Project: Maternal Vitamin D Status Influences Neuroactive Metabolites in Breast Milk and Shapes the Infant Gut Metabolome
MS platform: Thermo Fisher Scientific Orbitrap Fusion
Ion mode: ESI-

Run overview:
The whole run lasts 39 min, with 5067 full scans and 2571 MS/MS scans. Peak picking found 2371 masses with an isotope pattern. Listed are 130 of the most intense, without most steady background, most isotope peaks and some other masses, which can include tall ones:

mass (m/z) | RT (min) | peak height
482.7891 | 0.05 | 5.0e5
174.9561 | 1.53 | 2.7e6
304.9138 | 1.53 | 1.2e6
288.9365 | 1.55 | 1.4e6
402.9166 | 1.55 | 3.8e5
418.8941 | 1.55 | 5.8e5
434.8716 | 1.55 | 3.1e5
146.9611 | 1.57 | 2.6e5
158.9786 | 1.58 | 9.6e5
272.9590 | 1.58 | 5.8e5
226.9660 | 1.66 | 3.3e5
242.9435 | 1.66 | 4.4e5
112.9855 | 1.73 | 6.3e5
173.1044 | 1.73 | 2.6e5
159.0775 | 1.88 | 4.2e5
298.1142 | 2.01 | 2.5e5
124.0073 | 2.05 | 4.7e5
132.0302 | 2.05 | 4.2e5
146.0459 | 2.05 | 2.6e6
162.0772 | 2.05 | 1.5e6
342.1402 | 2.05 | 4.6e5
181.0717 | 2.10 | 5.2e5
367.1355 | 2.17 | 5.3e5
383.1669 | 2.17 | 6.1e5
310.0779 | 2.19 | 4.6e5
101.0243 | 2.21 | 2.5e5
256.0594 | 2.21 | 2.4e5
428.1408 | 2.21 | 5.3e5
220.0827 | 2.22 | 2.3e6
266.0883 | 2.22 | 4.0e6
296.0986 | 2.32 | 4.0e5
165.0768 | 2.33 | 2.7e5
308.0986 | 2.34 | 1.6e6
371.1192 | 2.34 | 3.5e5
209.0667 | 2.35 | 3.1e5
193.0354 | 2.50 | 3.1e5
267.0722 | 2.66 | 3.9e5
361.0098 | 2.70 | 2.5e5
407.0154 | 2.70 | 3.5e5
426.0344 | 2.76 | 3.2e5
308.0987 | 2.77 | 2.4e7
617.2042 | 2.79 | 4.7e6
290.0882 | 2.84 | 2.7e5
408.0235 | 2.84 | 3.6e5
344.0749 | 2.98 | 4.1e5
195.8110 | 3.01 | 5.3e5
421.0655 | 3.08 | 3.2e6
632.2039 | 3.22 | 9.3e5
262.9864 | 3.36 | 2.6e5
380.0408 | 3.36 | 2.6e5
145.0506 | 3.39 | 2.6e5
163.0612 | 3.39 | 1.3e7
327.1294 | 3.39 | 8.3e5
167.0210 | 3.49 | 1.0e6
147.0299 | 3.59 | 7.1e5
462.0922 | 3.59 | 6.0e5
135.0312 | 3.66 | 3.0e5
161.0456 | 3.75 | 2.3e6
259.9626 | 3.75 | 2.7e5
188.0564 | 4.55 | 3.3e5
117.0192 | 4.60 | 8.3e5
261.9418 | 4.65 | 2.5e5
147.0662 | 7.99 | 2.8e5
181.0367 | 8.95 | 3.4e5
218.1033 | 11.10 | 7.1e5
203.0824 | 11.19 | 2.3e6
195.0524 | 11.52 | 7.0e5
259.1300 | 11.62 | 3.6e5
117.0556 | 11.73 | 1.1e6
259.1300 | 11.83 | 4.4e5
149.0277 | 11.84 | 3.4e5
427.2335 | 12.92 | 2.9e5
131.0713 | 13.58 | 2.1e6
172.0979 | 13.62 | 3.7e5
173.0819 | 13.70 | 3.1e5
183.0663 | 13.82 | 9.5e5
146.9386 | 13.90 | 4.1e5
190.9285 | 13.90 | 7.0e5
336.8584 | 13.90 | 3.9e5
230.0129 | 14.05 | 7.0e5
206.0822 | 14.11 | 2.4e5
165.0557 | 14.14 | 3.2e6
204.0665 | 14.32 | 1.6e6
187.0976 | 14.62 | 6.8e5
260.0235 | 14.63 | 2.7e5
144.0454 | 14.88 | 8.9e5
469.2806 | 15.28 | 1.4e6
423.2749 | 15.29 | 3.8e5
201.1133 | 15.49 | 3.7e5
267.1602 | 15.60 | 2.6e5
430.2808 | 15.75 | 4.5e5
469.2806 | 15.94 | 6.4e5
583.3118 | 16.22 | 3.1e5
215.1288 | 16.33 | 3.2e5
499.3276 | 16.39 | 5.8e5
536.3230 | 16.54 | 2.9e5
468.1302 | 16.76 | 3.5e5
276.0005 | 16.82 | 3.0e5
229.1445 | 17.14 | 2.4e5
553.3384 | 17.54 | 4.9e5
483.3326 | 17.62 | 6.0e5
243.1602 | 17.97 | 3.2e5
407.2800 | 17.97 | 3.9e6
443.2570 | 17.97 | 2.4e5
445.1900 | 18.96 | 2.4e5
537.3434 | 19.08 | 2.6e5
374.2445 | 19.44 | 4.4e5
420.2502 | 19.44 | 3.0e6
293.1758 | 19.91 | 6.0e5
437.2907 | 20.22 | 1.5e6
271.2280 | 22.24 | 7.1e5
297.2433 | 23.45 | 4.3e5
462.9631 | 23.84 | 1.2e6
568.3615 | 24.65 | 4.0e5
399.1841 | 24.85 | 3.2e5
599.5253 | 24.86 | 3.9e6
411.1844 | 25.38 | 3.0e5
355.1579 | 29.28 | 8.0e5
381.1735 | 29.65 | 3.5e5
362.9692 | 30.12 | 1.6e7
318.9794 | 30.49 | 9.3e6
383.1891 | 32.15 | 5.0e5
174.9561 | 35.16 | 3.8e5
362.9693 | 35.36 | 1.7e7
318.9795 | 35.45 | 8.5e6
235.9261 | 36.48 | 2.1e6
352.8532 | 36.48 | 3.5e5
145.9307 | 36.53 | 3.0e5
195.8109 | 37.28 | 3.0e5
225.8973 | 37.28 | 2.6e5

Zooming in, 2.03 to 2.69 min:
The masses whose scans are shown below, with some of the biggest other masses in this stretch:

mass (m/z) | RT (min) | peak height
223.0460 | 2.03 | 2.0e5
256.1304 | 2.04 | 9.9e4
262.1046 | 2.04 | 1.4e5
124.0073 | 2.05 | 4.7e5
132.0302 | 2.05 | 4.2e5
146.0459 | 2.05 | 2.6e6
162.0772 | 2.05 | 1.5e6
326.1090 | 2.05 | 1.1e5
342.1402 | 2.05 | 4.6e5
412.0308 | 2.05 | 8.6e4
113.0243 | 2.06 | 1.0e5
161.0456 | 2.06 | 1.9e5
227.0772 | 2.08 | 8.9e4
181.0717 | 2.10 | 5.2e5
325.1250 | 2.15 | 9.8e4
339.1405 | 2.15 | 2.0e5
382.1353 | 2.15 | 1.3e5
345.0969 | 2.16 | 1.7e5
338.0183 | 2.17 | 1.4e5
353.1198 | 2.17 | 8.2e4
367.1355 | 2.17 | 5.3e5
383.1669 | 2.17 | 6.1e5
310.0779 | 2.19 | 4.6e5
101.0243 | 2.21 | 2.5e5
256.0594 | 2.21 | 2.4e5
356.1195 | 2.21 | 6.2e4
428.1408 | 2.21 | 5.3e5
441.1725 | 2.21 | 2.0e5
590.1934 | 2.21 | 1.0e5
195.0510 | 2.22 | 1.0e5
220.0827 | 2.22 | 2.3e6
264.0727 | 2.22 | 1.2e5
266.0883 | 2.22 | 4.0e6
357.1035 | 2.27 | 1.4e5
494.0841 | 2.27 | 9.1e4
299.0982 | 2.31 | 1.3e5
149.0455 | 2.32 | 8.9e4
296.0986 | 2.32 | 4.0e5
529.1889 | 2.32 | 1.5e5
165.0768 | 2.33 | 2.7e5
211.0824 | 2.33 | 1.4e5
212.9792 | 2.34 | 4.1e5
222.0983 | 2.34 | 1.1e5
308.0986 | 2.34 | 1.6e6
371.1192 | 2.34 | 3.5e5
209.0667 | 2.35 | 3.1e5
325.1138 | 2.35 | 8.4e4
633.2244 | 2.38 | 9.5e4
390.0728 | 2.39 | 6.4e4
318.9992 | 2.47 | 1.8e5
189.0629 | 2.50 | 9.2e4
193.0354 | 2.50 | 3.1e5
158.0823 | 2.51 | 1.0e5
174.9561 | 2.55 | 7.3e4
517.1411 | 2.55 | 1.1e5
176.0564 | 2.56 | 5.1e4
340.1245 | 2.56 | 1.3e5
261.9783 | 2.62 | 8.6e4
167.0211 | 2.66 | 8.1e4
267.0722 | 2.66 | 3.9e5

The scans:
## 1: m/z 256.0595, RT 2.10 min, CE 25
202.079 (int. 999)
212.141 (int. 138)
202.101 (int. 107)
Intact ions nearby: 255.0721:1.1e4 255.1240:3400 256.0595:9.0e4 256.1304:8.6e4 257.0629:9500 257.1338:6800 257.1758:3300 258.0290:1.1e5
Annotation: Ion formula C8H15ClNO6-; adduct and structure open. This ion alone may not settle the call. Some main peaks are unassigned, so the spectrum may be mixed.

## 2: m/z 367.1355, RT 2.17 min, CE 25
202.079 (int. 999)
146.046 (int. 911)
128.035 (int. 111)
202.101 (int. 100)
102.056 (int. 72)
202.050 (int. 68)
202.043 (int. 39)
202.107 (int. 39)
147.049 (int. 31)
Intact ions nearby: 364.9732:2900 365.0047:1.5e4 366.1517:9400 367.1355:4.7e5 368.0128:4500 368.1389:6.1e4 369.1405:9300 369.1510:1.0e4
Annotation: Not annotated.

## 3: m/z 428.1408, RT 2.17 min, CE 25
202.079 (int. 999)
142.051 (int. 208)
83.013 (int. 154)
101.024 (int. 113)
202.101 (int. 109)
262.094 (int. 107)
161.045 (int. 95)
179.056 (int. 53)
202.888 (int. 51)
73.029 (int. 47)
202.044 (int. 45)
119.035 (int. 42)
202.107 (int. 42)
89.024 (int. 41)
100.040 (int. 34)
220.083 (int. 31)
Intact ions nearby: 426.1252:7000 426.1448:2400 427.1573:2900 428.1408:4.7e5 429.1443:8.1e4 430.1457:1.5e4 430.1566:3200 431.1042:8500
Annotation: Candidate ion formulas, none certain: C16H30NO8S2- 0.24.

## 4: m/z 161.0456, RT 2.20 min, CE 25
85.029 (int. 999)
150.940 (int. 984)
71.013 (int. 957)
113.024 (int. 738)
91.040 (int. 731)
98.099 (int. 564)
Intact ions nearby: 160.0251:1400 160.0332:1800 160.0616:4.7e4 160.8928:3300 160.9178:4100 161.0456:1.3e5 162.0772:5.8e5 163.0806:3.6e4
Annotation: Ion formula C6H9O5-; adduct and structure open. Confidence 1.00.
Fragment ions: 71.013 C3H3O2- (C3H6O3 lost) | 85.029 C4H5O2- (C2H4O3 lost) | 91.040 C3H7O3- (C3H2O2 lost) | 113.024 C5H5O3- (CH4O2 lost)

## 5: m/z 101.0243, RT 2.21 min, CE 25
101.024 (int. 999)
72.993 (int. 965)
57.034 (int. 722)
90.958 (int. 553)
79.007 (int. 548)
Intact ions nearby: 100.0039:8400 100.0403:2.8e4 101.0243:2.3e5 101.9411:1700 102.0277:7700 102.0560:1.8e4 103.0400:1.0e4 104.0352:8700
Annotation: Ion formula C4H5O3-; adduct and structure open. Confidence 0.99.
Fragment ions: 57.034 C3H5O- (CO2 lost) | 72.993 C2HO3- (C2H4 lost) | 101.024 C4H5O3- (precursor)

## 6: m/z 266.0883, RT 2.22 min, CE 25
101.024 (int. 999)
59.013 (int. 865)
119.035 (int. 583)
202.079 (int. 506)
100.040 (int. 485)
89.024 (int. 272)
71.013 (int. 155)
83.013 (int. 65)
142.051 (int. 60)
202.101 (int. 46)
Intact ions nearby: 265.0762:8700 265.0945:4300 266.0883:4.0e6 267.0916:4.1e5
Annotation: Appears at about the same time as scan 1, and the two masses fit one molecule, C8H15NO6, as [M+Cl]- there and [M+HCOO]- here. N-acetylglucosamine, C8H15NO6, [M+HCOO]-, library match (level 2). SMILES O1C(O)C(N=C(C)O)C(O)C(O)C1CO Could also be N-Acetyl-D-Mannosamine (CC(=O)NC(C=O)C(O)C(O)C(O)CO). (Organic oxygen compounds / Organooxygen compounds).
Fragment ions: 59.013 C2H3O2- | 71.013 C3H3O2- | 83.013 C4H3O2- | 89.024 C3H5O3- | 100.040 C4H6NO2- | 101.024 C4H5O3- | 119.035 C4H7O4- | 142.051 C6H8NO3-

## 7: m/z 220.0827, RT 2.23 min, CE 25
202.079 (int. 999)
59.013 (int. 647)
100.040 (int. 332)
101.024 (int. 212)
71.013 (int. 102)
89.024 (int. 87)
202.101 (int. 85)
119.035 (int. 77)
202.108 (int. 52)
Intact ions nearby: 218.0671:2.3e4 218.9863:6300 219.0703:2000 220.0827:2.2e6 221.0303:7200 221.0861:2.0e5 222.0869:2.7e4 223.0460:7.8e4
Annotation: Comes out with scan 6, and the two masses fit one molecule, C8H15NO6, as [M+HCOO]- there and [M-H]- here. The ion is then C8H14NO6-.
Fragment ions: 59.013 C2H3O2- | 71.013 C3H3O2- | 89.024 C3H5O3- | 100.040 C4H6NO2- | 101.024 C4H5O3- | 119.035 C4H7O4-

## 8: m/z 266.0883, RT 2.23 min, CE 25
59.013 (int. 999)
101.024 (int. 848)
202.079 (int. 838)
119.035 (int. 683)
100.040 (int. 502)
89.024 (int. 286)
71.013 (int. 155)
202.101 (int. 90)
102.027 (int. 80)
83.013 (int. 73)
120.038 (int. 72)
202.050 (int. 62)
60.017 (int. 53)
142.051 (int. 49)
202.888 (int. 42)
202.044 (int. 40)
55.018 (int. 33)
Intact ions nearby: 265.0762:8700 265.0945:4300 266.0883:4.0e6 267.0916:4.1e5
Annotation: Elutes with scan 1, and the two masses fit one molecule, C8H15NO6, as [M+Cl]- there and [M+HCOO]- here. That would make the ion C9H16NO8-.
Fragment ions: 59.013 C2H3O2- | 71.013 C3H3O2- | 83.013 C4H3O2- | 89.024 C3H5O3- | 100.040 C4H6NO2- | 101.024 C4H5O3- | 119.035 C4H7O4- | 142.051 C6H8NO3-

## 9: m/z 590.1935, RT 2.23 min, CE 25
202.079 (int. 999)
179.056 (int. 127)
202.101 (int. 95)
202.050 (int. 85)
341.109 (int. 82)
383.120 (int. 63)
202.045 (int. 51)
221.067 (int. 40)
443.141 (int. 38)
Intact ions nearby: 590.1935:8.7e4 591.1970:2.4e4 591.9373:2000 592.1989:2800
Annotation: Ion formula probably C21H36NO18-. Confidence 0.51.
Fragment ions: 179.056 C6H11O6- | 202.050 C11H8NO3- | 221.067 C8H13O7- | 341.109 C12H21O11- | 383.120 C14H23O12-

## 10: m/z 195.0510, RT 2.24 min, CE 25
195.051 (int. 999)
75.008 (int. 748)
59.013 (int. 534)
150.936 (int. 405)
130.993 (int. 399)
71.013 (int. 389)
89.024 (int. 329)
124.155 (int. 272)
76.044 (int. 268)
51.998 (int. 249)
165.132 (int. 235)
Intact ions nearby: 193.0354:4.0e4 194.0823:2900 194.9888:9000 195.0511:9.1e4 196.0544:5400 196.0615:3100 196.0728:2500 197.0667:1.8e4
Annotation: Ion formula C6H11O7-; adduct and structure open. Confidence 0.99.
Fragment ions: 59.013 C2H3O2- | 71.013 C3H3O2- | 75.008 C2H3O3- | 89.024 C3H5O3- | 195.051 C6H11O7- (precursor)

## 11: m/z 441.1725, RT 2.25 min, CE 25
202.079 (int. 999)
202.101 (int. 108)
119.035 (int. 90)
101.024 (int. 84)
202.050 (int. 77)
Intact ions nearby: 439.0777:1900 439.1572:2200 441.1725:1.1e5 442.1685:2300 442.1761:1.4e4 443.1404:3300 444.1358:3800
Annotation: Appears at about the same time as scan 1, and the two masses fit one molecule, C8H15NO6, as [M+Cl]- there and [2M-H]- here. The ion is then C16H29N2O12-.

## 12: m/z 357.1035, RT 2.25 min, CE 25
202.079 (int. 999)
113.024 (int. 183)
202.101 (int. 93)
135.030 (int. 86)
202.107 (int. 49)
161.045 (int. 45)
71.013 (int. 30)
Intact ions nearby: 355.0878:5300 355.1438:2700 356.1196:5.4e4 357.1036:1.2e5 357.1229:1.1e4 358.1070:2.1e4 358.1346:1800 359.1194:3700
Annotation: Ion formula probably C12H21O12-. This spectrum alone may not be enough to confirm it. Some main peaks are unassigned, so the spectrum may be mixed.

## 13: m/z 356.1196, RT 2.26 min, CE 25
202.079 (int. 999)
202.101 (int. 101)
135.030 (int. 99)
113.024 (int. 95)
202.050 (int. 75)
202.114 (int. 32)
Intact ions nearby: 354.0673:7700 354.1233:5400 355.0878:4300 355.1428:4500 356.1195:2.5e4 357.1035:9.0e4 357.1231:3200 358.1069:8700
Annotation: Unassigned.

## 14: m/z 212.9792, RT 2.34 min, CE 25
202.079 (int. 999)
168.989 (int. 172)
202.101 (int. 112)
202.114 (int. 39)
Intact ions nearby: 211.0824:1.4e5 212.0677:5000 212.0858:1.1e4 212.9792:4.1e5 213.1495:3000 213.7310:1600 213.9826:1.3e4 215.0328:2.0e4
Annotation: Ion formula C4F7O2-; adduct and structure open. Some main peaks are unassigned, so the spectrum may be mixed.

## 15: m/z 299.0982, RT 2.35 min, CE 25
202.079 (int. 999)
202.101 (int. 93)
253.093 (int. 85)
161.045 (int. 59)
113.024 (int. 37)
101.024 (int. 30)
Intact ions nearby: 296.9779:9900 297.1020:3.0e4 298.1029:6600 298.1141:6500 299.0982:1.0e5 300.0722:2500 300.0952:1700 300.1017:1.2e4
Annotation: Ion formula C10H19O10-; adduct and structure open. Some main peaks are unassigned, so the spectrum may be mixed.

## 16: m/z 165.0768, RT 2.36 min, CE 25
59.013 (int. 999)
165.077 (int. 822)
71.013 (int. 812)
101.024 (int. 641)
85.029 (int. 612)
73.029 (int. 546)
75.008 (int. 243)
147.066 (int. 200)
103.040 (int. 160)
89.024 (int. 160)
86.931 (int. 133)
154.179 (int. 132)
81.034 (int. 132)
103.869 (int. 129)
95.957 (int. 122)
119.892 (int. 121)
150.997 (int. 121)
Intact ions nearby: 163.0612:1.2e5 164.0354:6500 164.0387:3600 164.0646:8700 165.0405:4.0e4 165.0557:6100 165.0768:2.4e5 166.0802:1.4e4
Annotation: [M-H]- of C6H14O5, probably Fucitol, CC(O)C(O)C(O)C(O)CO. Confidence 0.70. Likely class: Organooxygen compounds.
Candidates for C6H14O5 [M-H]-, with the chance of each: Fucitol, CC(O)C(O)C(O)C(O)CO: 0.70 | other: 0.30
Fragment ions: 59.013 C2H3O2- | 71.013 C3H3O2- | 73.029 C3H5O2- (C3H8O3 lost) | 75.008 C2H3O3- (C4H10O2 lost) | 81.034 C5H5O- | 85.029 C4H5O2- | 89.024 C3H5O3- (C3H8O2 lost) | 101.024 C4H5O3- | 103.040 C4H7O3- (C2H6O2 lost) | 147.066 C6H11O4- (H2O lost) | 165.077 C6H13O5- (precursor)

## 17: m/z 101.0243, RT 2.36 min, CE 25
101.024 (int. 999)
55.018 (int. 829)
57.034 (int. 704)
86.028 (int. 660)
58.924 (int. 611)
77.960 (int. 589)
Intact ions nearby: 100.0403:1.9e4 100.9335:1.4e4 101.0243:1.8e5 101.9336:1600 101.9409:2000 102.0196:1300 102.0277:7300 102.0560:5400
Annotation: Elutes with scan 6, which has this ion among its fragments, so it may be a piece broken off in the ion source. Without that clue: Ion formula C4H5O3-; adduct and structure open.

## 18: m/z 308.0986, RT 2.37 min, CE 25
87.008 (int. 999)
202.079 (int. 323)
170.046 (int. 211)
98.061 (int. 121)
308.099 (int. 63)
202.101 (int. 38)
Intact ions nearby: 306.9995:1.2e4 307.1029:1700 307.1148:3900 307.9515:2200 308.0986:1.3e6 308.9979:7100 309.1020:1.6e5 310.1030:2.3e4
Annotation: Tentatively Aceneuramic acid, CC(=O)NC(C(O)CC(=O)C(=O)O)C(O)C(O)C(O)CO or a related isomer (C11H19NO9, [M-H]-). Confidence 0.57. Likely class: Organooxygen compounds.
Fragment ions: 87.008 C3H3O3- | 98.061 C5H8NO- | 170.046 C7H8NO4- | 308.099 C11H18NO9- (precursor)

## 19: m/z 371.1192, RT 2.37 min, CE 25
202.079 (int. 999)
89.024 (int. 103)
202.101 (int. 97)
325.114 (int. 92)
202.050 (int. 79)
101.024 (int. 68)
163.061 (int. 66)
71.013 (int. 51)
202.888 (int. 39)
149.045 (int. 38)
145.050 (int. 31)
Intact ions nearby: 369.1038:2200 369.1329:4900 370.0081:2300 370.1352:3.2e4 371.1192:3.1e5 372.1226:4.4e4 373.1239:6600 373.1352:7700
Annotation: Ion formula C13H23O12-; adduct and structure open. Some main peaks are unassigned, so the spectrum may be mixed.

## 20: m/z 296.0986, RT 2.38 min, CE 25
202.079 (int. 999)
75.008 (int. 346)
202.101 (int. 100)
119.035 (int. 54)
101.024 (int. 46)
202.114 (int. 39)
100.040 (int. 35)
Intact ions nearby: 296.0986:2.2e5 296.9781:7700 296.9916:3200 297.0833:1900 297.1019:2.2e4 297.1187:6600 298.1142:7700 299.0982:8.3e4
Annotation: No confident match or formula.

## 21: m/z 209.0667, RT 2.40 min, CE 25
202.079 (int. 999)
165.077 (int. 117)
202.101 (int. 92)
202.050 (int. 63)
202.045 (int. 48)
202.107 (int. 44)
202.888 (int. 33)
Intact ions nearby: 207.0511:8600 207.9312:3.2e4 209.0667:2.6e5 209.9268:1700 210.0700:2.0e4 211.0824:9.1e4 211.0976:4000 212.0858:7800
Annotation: Ion formula C7H13O7-; adduct and structure open. Some main peaks are unassigned, so the spectrum may be mixed.

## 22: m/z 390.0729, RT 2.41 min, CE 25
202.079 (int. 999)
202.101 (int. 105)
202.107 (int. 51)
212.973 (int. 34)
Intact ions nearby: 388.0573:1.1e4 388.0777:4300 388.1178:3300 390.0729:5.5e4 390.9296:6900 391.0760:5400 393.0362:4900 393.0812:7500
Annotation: Unassigned.

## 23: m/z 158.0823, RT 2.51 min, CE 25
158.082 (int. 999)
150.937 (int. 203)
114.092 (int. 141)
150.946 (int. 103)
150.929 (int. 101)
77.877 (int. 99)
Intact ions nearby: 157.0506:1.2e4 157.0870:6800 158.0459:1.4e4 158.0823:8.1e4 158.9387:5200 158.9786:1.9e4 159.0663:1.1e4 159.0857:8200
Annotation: Likely formula C7H13NO3 ([M-H]-, ion C7H12NO3-).

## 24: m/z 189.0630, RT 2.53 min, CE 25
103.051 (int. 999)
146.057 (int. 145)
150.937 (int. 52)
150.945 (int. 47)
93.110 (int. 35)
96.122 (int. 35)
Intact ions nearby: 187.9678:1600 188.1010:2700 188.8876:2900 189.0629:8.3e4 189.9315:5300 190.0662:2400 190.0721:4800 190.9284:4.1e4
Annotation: Likely formula C5H10N4O4 ([M-H]-, ion C5H9N4O4-). Confidence 0.73.
Fragment ions: 103.051 C3H7N2O2- (C2H2N2O2 lost) | 146.057 C4H8N3O3- (HNCO lost)

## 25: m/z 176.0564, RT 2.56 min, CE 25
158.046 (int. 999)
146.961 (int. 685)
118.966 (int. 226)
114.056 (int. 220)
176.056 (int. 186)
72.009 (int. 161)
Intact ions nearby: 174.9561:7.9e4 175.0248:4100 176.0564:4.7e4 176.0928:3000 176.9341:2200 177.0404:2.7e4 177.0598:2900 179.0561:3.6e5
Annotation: Ion formula C6H10NO5-; adduct and structure open. Confidence 0.98. Likely class: Carboxylic acids and derivatives.
Fragment ions: 72.009 C2H2NO2- | 114.056 C5H8NO2- (CH2O3 lost) | 158.046 C6H8NO4- (H2O lost) | 176.056 C6H10NO5- (precursor)

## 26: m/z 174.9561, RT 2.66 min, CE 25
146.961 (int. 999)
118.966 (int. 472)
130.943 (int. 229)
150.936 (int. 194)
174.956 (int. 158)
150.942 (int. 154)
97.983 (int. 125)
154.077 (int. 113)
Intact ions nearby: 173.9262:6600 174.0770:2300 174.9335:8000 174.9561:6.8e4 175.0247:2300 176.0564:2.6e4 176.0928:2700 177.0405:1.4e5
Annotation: Reads as inorganic or metal-containing ion. Confidence 0.80.

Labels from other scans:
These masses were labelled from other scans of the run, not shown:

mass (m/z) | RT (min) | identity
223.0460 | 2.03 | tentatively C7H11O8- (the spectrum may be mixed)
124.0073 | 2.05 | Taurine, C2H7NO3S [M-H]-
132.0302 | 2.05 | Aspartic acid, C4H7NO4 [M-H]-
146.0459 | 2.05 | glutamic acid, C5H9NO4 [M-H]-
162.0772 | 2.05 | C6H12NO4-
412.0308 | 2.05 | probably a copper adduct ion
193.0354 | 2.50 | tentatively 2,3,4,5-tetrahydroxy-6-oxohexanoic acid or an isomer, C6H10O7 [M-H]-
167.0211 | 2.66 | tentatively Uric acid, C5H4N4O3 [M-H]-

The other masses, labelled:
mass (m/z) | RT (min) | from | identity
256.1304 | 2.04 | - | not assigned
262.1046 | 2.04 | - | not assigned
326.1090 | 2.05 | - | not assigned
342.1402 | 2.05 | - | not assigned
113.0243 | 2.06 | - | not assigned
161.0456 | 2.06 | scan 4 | C6H9O5-
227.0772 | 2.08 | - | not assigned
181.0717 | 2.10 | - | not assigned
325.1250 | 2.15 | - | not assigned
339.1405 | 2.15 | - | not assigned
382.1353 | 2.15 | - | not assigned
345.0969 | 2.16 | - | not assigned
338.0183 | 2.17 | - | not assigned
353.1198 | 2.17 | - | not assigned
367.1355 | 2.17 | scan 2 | not assigned
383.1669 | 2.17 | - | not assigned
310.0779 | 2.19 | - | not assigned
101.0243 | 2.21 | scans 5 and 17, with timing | C4H5O3-, probably an in-source fragment of the molecule that gives 266.0883 (putatively N-acetylglucosamine or an isomer)
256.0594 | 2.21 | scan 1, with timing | probably [M+Cl]- of the molecule that gives 266.0883 (putatively N-acetylglucosamine or an isomer)
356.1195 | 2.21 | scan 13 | not assigned
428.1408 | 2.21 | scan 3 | not assigned
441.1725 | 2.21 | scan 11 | probably C16H29N2O12-
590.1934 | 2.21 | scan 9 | tentatively C21H36NO18-
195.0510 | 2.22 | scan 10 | C6H11O7-
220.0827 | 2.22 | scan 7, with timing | probably [M-H]- of the molecule that gives 266.0883 (putatively N-acetylglucosamine or an isomer)
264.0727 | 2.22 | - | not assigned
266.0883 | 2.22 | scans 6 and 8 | putatively N-acetylglucosamine or an isomer, C8H15NO6 [M+HCOO]-
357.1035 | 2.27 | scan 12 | tentatively C12H21O12- (the spectrum may be mixed)
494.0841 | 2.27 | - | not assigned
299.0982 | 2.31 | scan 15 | probably C10H19O10- (the spectrum may be mixed)
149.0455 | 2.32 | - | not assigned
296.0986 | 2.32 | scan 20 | not assigned
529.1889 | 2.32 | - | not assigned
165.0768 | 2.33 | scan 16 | likely Fucitol, C6H14O5 [M-H]-
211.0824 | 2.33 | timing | probably [M+HCOO]- of the molecule that gives 165.0768 (likely Fucitol)
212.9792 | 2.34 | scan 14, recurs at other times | probably C4F7O2- (the spectrum may be mixed) (perhaps background, or a peak's tail)
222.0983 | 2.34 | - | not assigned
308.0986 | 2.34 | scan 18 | tentatively Aceneuramic acid or an isomer, C11H19NO9 [M-H]-
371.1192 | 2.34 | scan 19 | probably C13H23O12- (the spectrum may be mixed)
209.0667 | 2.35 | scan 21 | probably C7H13O7- (the spectrum may be mixed)
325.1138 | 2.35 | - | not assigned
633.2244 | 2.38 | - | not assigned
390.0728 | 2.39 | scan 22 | not assigned
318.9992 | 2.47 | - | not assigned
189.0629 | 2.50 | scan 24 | probably C5H10N4O4 [M-H]-
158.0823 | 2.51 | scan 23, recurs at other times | probably C7H13NO3 [M-H]- (perhaps background, or a peak's tail)
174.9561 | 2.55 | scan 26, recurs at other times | probably an inorganic or metal-containing ion (perhaps background, or a peak's tail)
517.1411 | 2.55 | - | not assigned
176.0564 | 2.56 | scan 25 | C6H10NO5-
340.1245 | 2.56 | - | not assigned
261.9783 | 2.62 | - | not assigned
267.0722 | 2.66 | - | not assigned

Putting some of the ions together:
- At 2.22 min, 4 masses probably come from one molecule, putatively N-acetylglucosamine or an isomer (C8H15NO6): 266.0883 [M+HCOO]-, 220.0827 [M-H]-, 256.0594 [M+Cl]- and 101.0243 fragment.
- At 2.33 min, 2 masses probably come from one molecule, likely Fucitol (C6H14O5): 165.0768 [M-H]- and 211.0824 [M+HCOO]-.